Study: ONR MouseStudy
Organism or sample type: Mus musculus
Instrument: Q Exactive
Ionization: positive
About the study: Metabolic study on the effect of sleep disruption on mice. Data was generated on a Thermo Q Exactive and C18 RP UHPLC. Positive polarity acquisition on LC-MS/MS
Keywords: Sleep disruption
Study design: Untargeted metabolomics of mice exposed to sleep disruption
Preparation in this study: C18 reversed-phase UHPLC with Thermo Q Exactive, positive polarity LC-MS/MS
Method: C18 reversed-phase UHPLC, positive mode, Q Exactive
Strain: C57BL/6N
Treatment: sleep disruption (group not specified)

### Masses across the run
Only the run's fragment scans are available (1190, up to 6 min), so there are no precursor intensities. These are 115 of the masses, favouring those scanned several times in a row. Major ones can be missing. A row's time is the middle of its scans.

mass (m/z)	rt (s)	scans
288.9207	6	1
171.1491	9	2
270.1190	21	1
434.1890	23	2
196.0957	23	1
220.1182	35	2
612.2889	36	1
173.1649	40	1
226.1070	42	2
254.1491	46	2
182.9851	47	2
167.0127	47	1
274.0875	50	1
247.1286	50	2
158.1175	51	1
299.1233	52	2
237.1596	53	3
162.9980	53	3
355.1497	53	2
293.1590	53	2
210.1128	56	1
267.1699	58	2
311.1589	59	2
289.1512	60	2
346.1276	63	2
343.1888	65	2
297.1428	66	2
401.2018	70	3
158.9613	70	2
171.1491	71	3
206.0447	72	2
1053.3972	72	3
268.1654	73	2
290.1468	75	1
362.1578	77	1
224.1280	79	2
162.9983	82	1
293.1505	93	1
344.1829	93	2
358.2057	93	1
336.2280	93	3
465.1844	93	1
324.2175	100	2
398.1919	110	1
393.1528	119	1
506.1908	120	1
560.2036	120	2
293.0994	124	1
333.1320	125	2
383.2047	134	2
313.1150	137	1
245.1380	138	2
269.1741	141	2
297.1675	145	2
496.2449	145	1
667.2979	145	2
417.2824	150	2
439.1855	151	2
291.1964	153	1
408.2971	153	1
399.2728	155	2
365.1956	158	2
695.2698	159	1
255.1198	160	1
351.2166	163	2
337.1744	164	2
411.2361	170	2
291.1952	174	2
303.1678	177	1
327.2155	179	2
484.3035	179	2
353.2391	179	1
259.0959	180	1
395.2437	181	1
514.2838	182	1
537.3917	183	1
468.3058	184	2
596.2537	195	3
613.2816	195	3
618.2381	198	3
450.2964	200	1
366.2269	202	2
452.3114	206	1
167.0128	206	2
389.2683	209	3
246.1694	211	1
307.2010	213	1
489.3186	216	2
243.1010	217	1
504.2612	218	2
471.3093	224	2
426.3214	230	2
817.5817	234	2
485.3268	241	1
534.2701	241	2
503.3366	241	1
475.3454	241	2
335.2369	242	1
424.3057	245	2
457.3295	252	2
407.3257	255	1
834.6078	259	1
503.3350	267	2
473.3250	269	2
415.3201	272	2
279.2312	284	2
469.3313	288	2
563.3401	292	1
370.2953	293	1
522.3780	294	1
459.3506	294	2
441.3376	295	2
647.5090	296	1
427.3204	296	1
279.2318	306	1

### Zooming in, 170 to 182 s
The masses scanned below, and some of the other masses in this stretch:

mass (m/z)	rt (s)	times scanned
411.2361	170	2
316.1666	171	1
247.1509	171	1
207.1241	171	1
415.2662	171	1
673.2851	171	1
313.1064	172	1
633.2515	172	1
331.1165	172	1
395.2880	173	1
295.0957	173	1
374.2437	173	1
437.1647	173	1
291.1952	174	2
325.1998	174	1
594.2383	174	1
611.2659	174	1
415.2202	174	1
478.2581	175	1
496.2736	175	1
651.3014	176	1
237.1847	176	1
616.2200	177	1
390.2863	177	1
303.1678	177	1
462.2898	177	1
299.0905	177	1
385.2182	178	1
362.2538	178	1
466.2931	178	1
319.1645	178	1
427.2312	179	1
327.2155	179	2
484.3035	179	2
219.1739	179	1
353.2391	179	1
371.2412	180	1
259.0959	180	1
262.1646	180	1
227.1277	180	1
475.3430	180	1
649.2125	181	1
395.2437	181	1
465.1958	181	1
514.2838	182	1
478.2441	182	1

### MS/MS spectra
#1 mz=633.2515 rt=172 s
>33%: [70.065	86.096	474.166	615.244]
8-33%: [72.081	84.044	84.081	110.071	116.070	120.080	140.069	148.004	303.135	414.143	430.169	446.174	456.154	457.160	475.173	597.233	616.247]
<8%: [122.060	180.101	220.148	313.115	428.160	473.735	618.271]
Likely formula C33H36N4O9 ([M+H]+, ion C33H37N4O9+). Estimated probability 0.82.
Fragment ions:
70.065 C4H8N+
72.081 C4H10N+
84.044 C4H6NO+
84.081 C5H10N+
86.096 C5H12N+
110.071 C5H8N3+
116.070 C5H10NO2+
120.080 C8H10N+
122.060 C7H8NO+
140.069 C5H8N4O+•
180.101 C10H14NO2+
303.135 C16H19N2O4+
313.115 C12H17N4O6+
414.143 C24H20N3O4+
428.160 C25H22N3O4+
456.154 C26H22N3O5+
474.166 C26H24N3O6+
597.233 C33H33N4O7+ (loss of 2 H2O)
615.244 C33H35N4O8+ (loss of H2O)

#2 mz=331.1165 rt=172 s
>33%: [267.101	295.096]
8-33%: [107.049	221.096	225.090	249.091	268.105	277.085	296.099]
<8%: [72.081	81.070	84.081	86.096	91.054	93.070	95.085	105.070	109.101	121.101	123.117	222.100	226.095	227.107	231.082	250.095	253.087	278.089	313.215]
Likely formula C18H18O6 ([M+H]+, ion C18H19O6+). Estimated probability 0.89.
Fragment ions:
81.070 C6H9+
93.070 C7H9+
107.049 C7H7O+
221.096 C16H13O+
225.090 C15H13O2+
227.107 C15H15O2+
249.091 C17H13O2+
253.087 C16H13O3+ (loss of C2H6O3)
267.101 C17H15O3+ (loss of CH2O2 + H2O)
277.085 C18H13O3+ (loss of 3 H2O)
295.096 C18H15O4+ (loss of 2 H2O)
Structure candidates for C18H18O6 [M+H]+, most likely first:
O=C(O)CCc1ccc(O)c(-c2cc(CCC(=O)O)ccc2O)c1 0.26
O=C(O)CCc1ccc(Oc2cc(CCC(=O)O)ccc2O)cc1 0.08
not listed 0.66

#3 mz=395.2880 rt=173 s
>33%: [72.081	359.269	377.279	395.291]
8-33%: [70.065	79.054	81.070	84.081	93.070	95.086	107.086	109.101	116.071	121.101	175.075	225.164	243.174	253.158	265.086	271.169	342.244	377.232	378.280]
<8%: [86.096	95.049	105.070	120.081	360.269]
Likely formula C22H38N2O4 ([M+H]+, ion C22H39N2O4+). Estimated probability 0.88.
Fragment ions:
70.065 C4H8N+
72.081 C4H10N+
79.054 C6H7+
81.070 C6H9+
84.081 C5H10N+
86.096 C5H12N+
93.070 C7H9+
95.049 C6H7O+
95.086 C7H11+
105.070 C8H9+
107.086 C8H11+
109.101 C8H13+
116.071 C5H10NO2+
120.081 C8H10N+
121.101 C9H13+
175.075 C11H11O2+
342.244 C22H32NO2+ (loss of 2 H2O + NH3)
359.269 C22H35N2O2+ (loss of 2 H2O)
377.279 C22H37N2O3+ (loss of H2O)
395.291 C22H39N2O4+ (precursor)

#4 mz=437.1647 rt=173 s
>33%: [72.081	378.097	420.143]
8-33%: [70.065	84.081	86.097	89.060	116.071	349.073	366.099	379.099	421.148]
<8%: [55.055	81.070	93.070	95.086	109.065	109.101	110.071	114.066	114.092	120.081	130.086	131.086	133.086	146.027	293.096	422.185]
Small ions: 120.081 C8H10N+, 116.071 C5H10NO2+, 109.101 C8H13+, 89.060 C4H9O2+, 86.097 C5H12N+, 84.081 C5H10N+, 72.081 C4H10N+, 70.065 C4H8N+, 55.055 C4H7+. Often a marker: 86.097 (leucine or isoleucine immonium), 84.081 (lysine or pipecolate immonium), 70.065 (proline immonium); isomers are possible.

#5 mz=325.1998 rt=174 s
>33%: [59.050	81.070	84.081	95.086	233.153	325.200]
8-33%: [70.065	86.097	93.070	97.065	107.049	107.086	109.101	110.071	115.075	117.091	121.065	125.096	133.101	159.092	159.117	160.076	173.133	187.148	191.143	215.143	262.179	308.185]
Small ions: 173.133 C13H17+, 159.117 C12H15+, 159.092 C10H11N2+, 133.101 C10H13+, 109.101 C8H13+, 107.086 C8H11+, 95.086 C7H11+, 93.070 C7H9+, 86.097 C5H12N+, 84.081 C5H10N+, 81.070 C6H9+, 70.065 C4H8N+, 59.050 C3H7O+. Often a marker: 159.092 (tryptophan immonium), 86.097 (leucine or isoleucine immonium), 84.081 (lysine or pipecolate immonium); isomers are possible.

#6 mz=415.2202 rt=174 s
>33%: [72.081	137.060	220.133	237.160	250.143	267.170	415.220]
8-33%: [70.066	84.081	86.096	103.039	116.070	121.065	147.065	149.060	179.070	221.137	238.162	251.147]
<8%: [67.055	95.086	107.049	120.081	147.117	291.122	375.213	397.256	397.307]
Likely formula C23H30N2O5 ([M+H]+, ion C23H31N2O5+). Estimated probability 0.97. Class: Phenols.
Fragment ions:
70.066 C4H8N+
72.081 C4H10N+
84.081 C5H10N+
86.096 C5H12N+
103.039 C4H7O3+
116.070 C5H10NO2+
120.081 C8H10N+
121.065 C8H9O+
137.060 C8H9O2+
147.065 C6H11O4+
149.060 C9H9O2+
179.070 C10H11O3+
220.133 C13H18NO2+
237.160 C13H21N2O2+
250.143 C14H20NO3+
267.170 C14H23N2O3+
291.122 C16H19O5+
415.220 C23H31N2O5+ (precursor)
Structure candidates for C23H30N2O5 [M+H]+, most likely first:
COc1cc(CCC(=O)NCCCCNC(=O)CCc2ccc(O)cc2)ccc1O (in silico) 0.21
not listed 0.79

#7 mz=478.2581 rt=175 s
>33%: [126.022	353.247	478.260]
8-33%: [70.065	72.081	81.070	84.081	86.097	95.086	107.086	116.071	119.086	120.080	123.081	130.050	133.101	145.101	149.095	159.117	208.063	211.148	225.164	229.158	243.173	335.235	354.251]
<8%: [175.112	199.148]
Likely CC(CCC(=O)NCCS(=O)(=O)O)C1CCC2C3C(O)CC4CC(=O)CCC4(C)C3CC(O)C12C or a close isomer (C26H43NO7S, [M+H-2H2O]+). Estimated probability 0.74. Class: Steroids and steroid derivatives.
Fragment ions:
70.065 C4H8N+
72.081 C4H10N+
81.070 C6H9+
84.081 C5H10N+
86.097 C5H12N+
95.086 C7H11+
107.086 C8H11+
116.071 C5H10NO2+
119.086 C9H11+
120.080 C8H10N+
123.081 C8H11O+
126.022 C2H8NO3S+
130.050 C5H8NO3+
133.101 C10H13+
145.101 C11H13+
149.095 C10H13O+
159.117 C12H15+
175.112 C12H15O+
199.148 C15H19+
208.063 C7H14NO4S+
211.148 C16H19+
225.164 C17H21+
229.158 C16H21O+
243.173 C17H23O+
335.235 C24H31O+
353.247 C24H33O2+
478.260 C26H40NO5S+ (precursor)

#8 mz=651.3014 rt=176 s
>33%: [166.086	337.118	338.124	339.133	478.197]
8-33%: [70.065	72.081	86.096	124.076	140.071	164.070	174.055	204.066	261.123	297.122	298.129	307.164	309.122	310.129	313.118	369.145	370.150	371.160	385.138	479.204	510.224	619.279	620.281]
Likely formula C34H42N4O9 ([M+H]+, ion C34H43N4O9+). Estimated probability 0.87.
Fragment ions:
70.065 C4H8N+
72.081 C4H10N+
86.096 C5H12N+
124.076 C7H10NO+
140.071 C7H10NO2+
164.070 C9H10NO2+
166.086 C9H12NO2+
174.055 C10H8NO2+
204.066 C11H10NO3+
261.123 C14H17N2O3+
297.122 C17H17N2O3+
298.129 C14H20NO6+
307.164 C16H23N2O4+
309.122 C18H17N2O3+
310.129 C15H20NO6+
313.118 C17H17N2O4+
337.118 C19H17N2O4+
338.124 C16H20NO7+
339.133 C19H19N2O4+
369.145 C20H21N2O5+
370.150 C17H24NO8+
371.160 C20H23N2O5+
385.138 C20H21N2O6+
478.197 C26H28N3O6+
619.279 C33H39N4O8+ (loss of CH4O)
620.281 C33H40N4O8+•

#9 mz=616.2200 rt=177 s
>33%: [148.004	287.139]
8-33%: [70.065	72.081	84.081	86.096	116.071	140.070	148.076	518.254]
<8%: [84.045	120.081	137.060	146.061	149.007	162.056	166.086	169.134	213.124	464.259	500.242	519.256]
Likely formula C26H43NO10S2 ([M+Na]+, ion C26H43NNaO10S2+). Estimated probability 0.88. Class: Steroids and steroid derivatives.
Fragment ions:
70.065 C4H8N+
72.081 C4H10N+
84.081 C5H10N+
86.096 C5H12N+
116.071 C5H10NO2+
120.081 C8H10N+
140.070 C7H10NO2+
148.076 C9H10NO+
518.254 C26H41NNaO6S+ (loss of H2O4S)

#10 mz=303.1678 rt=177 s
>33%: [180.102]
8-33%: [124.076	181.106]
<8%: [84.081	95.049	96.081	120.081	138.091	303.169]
Ion formula probably C17H23N2O3+. Possibly formed in the source. Estimated probability 0.74.
Fragment ions:
124.076 C7H10NO+
180.102 C10H14NO2+
303.169 C17H23N2O3+ (precursor)

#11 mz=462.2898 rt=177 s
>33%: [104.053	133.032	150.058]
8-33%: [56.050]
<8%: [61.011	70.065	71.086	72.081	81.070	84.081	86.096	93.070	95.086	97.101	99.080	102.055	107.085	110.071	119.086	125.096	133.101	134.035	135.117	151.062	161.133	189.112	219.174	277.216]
Ion formula probably C23H44NO6S+. Estimated probability 0.72.
Fragment ions:
56.050 C3H6N+
97.101 C7H13+
102.055 C4H8NO2+
104.053 C4H10NS+
125.096 C8H13O+
133.032 C5H9O2S+
150.058 C5H12NO2S+
189.112 C9H17O4+

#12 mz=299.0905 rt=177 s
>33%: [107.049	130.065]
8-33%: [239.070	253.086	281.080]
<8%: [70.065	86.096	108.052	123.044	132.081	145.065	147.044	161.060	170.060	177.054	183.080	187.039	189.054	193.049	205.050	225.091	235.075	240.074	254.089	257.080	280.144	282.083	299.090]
Likely formula C17H14O5 ([M+H]+, ion C17H15O5+). Estimated probability 0.90.
Fragment ions:
107.049 C7H7O+
161.060 C10H9O2+
193.049 C10H9O4+
239.070 C15H11O3+ (loss of C2H4O2)
253.086 C16H13O3+ (loss of CH2O2)
281.080 C17H13O4+ (loss of H2O)
299.090 C17H15O5+ (precursor)
Structure candidates for C17H14O5 [M+H]+, most likely first:
O=C1C=C(c2ccc(O)cc2O)C(Cc2ccc(O)cc2)O1 0.50
Eutypoid D, O=C1OCC(Cc2ccc(O)cc2)=C1c1cc(O)cc(O)c1 0.04
O=C(O)C=C1c2ccc(O)cc2OC1Cc1ccc(O)cc1 0.04
not listed 0.42

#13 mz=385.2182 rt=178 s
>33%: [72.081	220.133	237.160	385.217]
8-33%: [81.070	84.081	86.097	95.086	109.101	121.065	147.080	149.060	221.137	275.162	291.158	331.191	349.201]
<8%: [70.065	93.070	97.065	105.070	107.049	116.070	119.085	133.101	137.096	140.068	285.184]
Small ions: 133.101 C10H13+, 119.085 C9H11+, 116.070 C5H10NO2+, 109.101 C8H13+, 105.070 C8H9+, 95.086 C7H11+, 93.070 C7H9+, 86.097 C5H12N+, 84.081 C5H10N+, 81.070 C6H9+, 72.081 C4H10N+, 70.065 C4H8N+. Often a marker: 86.097 (leucine or isoleucine immonium), 84.081 (lysine or pipecolate immonium); isomers are possible.

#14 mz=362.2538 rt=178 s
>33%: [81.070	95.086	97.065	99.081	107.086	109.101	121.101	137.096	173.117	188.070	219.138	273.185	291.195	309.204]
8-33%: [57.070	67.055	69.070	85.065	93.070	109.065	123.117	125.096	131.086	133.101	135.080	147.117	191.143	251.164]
Composition C18H36NO6+; not identified further. Estimated probability 1.00.
Fragment ions:
57.070 C4H9+
67.055 C5H7+
69.070 C5H9+
81.070 C6H9+
85.065 C5H9O+
93.070 C7H9+
95.086 C7H11+
97.065 C6H9O+
99.081 C6H11O+
107.086 C8H11+
109.065 C7H9O+
109.101 C8H13+
121.101 C9H13+
123.117 C9H15+
125.096 C8H13O+
131.086 C10H11+
133.101 C10H13+
135.080 C9H11O+
137.096 C9H13O+
147.117 C11H15+
173.117 C9H17O3+
191.143 C13H19O+
251.164 C15H23O3+
273.185 C18H25O2+
291.195 C18H27O3+
309.204 C18H29O4+ (loss of 2 H2O + NH3)

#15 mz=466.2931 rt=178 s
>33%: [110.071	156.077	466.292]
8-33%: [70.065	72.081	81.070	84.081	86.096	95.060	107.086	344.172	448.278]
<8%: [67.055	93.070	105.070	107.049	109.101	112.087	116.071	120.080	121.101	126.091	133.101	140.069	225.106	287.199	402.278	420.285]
Ion formula probably C24H40N3O6+. Estimated probability 0.53.
Fragment ions:
67.055 C5H7+
70.065 C4H8N+
72.081 C4H10N+
81.070 C6H9+
84.081 C5H10N+
86.096 C5H12N+
93.070 C7H9+
95.060 C5H7N2+
105.070 C8H9+
107.049 C7H7O+
107.086 C8H11+
109.101 C8H13+
110.071 C5H8N3+
112.087 C5H10N3+
116.071 C5H10NO2+
120.080 C8H10N+
121.101 C9H13+
126.091 C7H12NO+
133.101 C10H13+
156.077 C6H10N3O2+
402.278 C23H36N3O3+ (loss of CH2O2 + H2O)
420.285 C23H38N3O4+ (loss of CH2O2)
448.278 C24H38N3O5+ (loss of H2O)
466.292 C24H40N3O6+ (precursor)

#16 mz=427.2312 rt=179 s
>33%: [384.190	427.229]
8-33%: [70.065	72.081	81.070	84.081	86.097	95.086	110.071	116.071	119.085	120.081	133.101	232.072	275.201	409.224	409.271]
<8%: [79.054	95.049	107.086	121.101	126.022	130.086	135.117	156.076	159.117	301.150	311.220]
Small ions: 159.117 C12H15+, 156.076 C6H10N3O2+, 135.117 C10H15+, 133.101 C10H13+, 121.101 C9H13+, 120.081 C8H10N+, 119.085 C9H11+, 116.071 C5H10NO2+, 107.086 C8H11+, 95.086 C7H11+, 86.097 C5H12N+, 84.081 C5H10N+, 81.070 C6H9+, 79.054 C6H7+, 72.081 C4H10N+, 70.065 C4H8N+. Often a marker: 120.081 (phenylalanine immonium), 86.097 (leucine or isoleucine immonium), 84.081 (lysine or pipecolate immonium); isomers are possible. Ranked ion formulas (unconfirmed): C23H31N4O4+, score 0.10.

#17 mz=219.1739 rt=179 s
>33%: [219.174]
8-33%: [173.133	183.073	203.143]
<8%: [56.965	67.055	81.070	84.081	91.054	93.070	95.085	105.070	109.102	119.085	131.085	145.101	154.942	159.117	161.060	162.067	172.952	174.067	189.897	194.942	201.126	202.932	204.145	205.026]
Mass differences fit C2H6O to 173.133. Small ions: 173.133 C13H17+, 159.117 C12H15+, 145.101 C11H13+, 131.085 C10H11+, 109.102 C8H13+, 105.070 C8H9+, 95.085 C7H11+, 93.070 C7H9+, 91.054 C7H7+, 81.070 C6H9+, 67.055 C5H7+.

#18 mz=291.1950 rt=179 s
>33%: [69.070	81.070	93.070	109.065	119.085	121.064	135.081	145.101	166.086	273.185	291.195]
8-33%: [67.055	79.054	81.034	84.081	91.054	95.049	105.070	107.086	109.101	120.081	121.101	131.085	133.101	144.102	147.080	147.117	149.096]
Mass differences fit H2O to 273.185. Small ions: 147.117 C11H15+, 145.101 C11H13+, 133.101 C10H13+, 131.085 C10H11+, 121.101 C9H13+, 119.085 C9H11+, 109.101 C8H13+, 107.086 C8H11+, 105.070 C8H9+, 93.070 C7H9+, 91.054 C7H7+, 84.081 C5H10N+, 81.070 C6H9+, 79.054 C6H7+, 69.070 C5H9+, 67.055 C5H7+. Often a marker: 91.054 (benzyl or tropylium), 84.081 (lysine or pipecolate immonium); isomers are possible.

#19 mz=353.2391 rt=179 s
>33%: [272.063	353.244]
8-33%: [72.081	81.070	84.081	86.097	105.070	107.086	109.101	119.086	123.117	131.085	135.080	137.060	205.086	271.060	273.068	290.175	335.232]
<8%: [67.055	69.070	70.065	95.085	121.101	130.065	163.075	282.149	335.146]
Small ions: 131.085 C10H11+, 130.065 C9H8N+, 123.117 C9H15+, 121.101 C9H13+, 119.086 C9H11+, 109.101 C8H13+, 107.086 C8H11+, 105.070 C8H9+, 95.085 C7H11+, 86.097 C5H12N+, 84.081 C5H10N+, 81.070 C6H9+, 72.081 C4H10N+, 70.065 C4H8N+, 69.070 C5H9+, 67.055 C5H7+. Often a marker: 130.065 (indole methylene), 86.097 (leucine or isoleucine immonium), 84.081 (lysine or pipecolate immonium); isomers are possible.

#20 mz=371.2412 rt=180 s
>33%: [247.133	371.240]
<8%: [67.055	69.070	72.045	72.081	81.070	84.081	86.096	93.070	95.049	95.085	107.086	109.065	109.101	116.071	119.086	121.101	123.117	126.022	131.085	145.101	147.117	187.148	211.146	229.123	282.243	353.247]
Ion formula probably C20H35O6+. This ion alone may not settle the call. Some main peaks are unassigned, so the spectrum may be mixed.

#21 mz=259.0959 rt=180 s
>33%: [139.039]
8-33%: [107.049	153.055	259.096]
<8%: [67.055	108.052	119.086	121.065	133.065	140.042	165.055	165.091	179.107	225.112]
Likely formula C15H14O4 ([M+H]+, ion C15H15O4+). Estimated probability 0.90.
Fragment ions:
107.049 C7H7O+
139.039 C7H7O3+
153.055 C8H9O3+
259.096 C15H15O4+ (precursor)
Structure candidates for C15H14O4 [M+H]+, most likely first:
Apigeniflavan, Oc1ccc(C2CCc3c(O)cc(O)cc3O2)cc1 0.13
5'-Hydroxyequol, Oc1ccc(C2COc3cc(O)cc(O)c3C2)cc1 0.11
not listed 0.76

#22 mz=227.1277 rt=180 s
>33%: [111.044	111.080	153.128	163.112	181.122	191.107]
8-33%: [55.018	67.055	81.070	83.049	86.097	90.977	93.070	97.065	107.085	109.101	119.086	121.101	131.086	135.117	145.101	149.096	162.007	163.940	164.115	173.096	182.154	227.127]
Mass differences fit 2 H2O to 191.107, CH2O2 to 181.122, CH2O2 + H2O to 163.112, C2H2O3 to 153.128. Small ions: 135.117 C10H15+, 121.101 C9H13+, 119.086 C9H11+, 109.101 C8H13+, 107.085 C8H11+, 93.070 C7H9+, 86.097 C5H12N+, 81.070 C6H9+, 67.055 C5H7+, 55.018 C3H3O+. Often a marker: 86.097 (leucine or isoleucine immonium); isomers are possible.

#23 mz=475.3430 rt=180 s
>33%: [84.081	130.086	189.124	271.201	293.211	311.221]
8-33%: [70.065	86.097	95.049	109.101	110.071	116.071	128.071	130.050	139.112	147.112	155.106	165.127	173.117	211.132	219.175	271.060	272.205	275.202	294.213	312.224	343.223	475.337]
Small ions: 147.112 C6H15N2O2+, 130.050 C5H8NO3+, 116.071 C5H10NO2+, 109.101 C8H13+, 86.097 C5H12N+, 84.081 C5H10N+, 70.065 C4H8N+. Often a marker: 86.097 (leucine or isoleucine immonium), 84.081 (lysine or pipecolate immonium), 70.065 (proline immonium); isomers are possible.

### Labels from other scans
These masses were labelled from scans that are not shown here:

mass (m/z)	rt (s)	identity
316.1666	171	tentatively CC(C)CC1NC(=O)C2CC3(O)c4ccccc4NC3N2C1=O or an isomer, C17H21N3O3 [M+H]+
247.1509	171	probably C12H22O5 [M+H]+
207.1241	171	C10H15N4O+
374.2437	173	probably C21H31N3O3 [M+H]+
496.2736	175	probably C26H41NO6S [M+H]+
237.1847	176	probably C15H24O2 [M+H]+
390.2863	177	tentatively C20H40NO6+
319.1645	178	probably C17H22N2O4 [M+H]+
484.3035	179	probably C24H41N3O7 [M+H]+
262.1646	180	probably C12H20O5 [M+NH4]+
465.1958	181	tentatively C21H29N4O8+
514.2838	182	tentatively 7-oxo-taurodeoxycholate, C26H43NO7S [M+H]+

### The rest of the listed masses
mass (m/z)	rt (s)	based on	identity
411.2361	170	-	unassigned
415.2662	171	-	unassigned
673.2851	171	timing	probably [M+Na]+ of the molecule that gives 651.3014 (C34H42N4O9)
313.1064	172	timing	probably [M+H-H2O]+ of the molecule that gives 331.1165 (C18H18O6)
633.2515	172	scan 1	probably C33H36N4O9 [M+H]+
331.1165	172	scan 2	probably C18H18O6 [M+H]+
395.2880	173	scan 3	probably C22H38N2O4 [M+H]+
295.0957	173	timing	probably [M+H-2H2O]+ of the molecule that gives 331.1165 (C18H18O6)
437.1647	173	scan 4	unassigned
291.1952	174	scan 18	unassigned
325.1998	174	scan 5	unassigned
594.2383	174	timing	probably [M+H]+ of the molecule that gives 616.2200 (C26H43NO10S2)
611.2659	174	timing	probably [M+NH4]+ of the molecule that gives 616.2200 (C26H43NO10S2)
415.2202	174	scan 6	probably C23H30N2O5 [M+H]+
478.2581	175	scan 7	likely CC(CCC(=O)NCCS(=O)(=O)O)C1CCC2C3C(O)CC4CC(=O)CCC4(C)C3CC(O)C12C or an isomer, C26H43NO7S [M+H-2H2O]+
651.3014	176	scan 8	probably C34H42N4O9 [M+H]+
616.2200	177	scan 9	probably C26H43NO10S2 [M+Na]+
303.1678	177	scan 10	tentatively C17H23N2O3+
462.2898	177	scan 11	tentatively C23H44NO6S+
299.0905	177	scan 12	probably C17H14O5 [M+H]+
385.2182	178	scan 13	unassigned
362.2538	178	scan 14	C18H36NO6+
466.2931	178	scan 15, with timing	probably [M+H-H2O]+ of the molecule that gives 484.3035 (C24H41N3O7)
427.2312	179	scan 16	unassigned
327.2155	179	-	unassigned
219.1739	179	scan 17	unassigned
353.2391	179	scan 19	unassigned
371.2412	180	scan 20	tentatively C20H35O6+ (the spectrum may be mixed)
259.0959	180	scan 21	probably C15H14O4 [M+H]+
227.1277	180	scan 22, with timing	probably [M+H-H2O]+ of the molecule that gives 262.1646 (C12H20O5)
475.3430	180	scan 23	unassigned
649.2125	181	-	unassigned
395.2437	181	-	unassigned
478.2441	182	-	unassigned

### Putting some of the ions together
- At 172 s, 3 masses probably come from one molecule, C18H18O6: 331.1165 [M+H]+, 313.1064 [M+H-H2O]+ and 295.0957 [M+H-2H2O]+.
- At 176 s, 2 masses probably come from one molecule, C34H42N4O9: 651.3014 [M+H]+ and 673.2851 [M+Na]+.
- At 177 s, 3 masses probably come from one molecule, C26H43NO10S2: 616.2200 [M+Na]+, 594.2383 [M+H]+ and 611.2659 [M+NH4]+.
- At 179 s, 2 masses probably come from one molecule, C24H41N3O7: 484.3035 [M+H]+ and 466.2931 [M+H-H2O]+.
- At 180 s, 2 masses probably come from one molecule, C12H20O5: 262.1646 [M+NH4]+ and 227.1277 [M+H-H2O]+.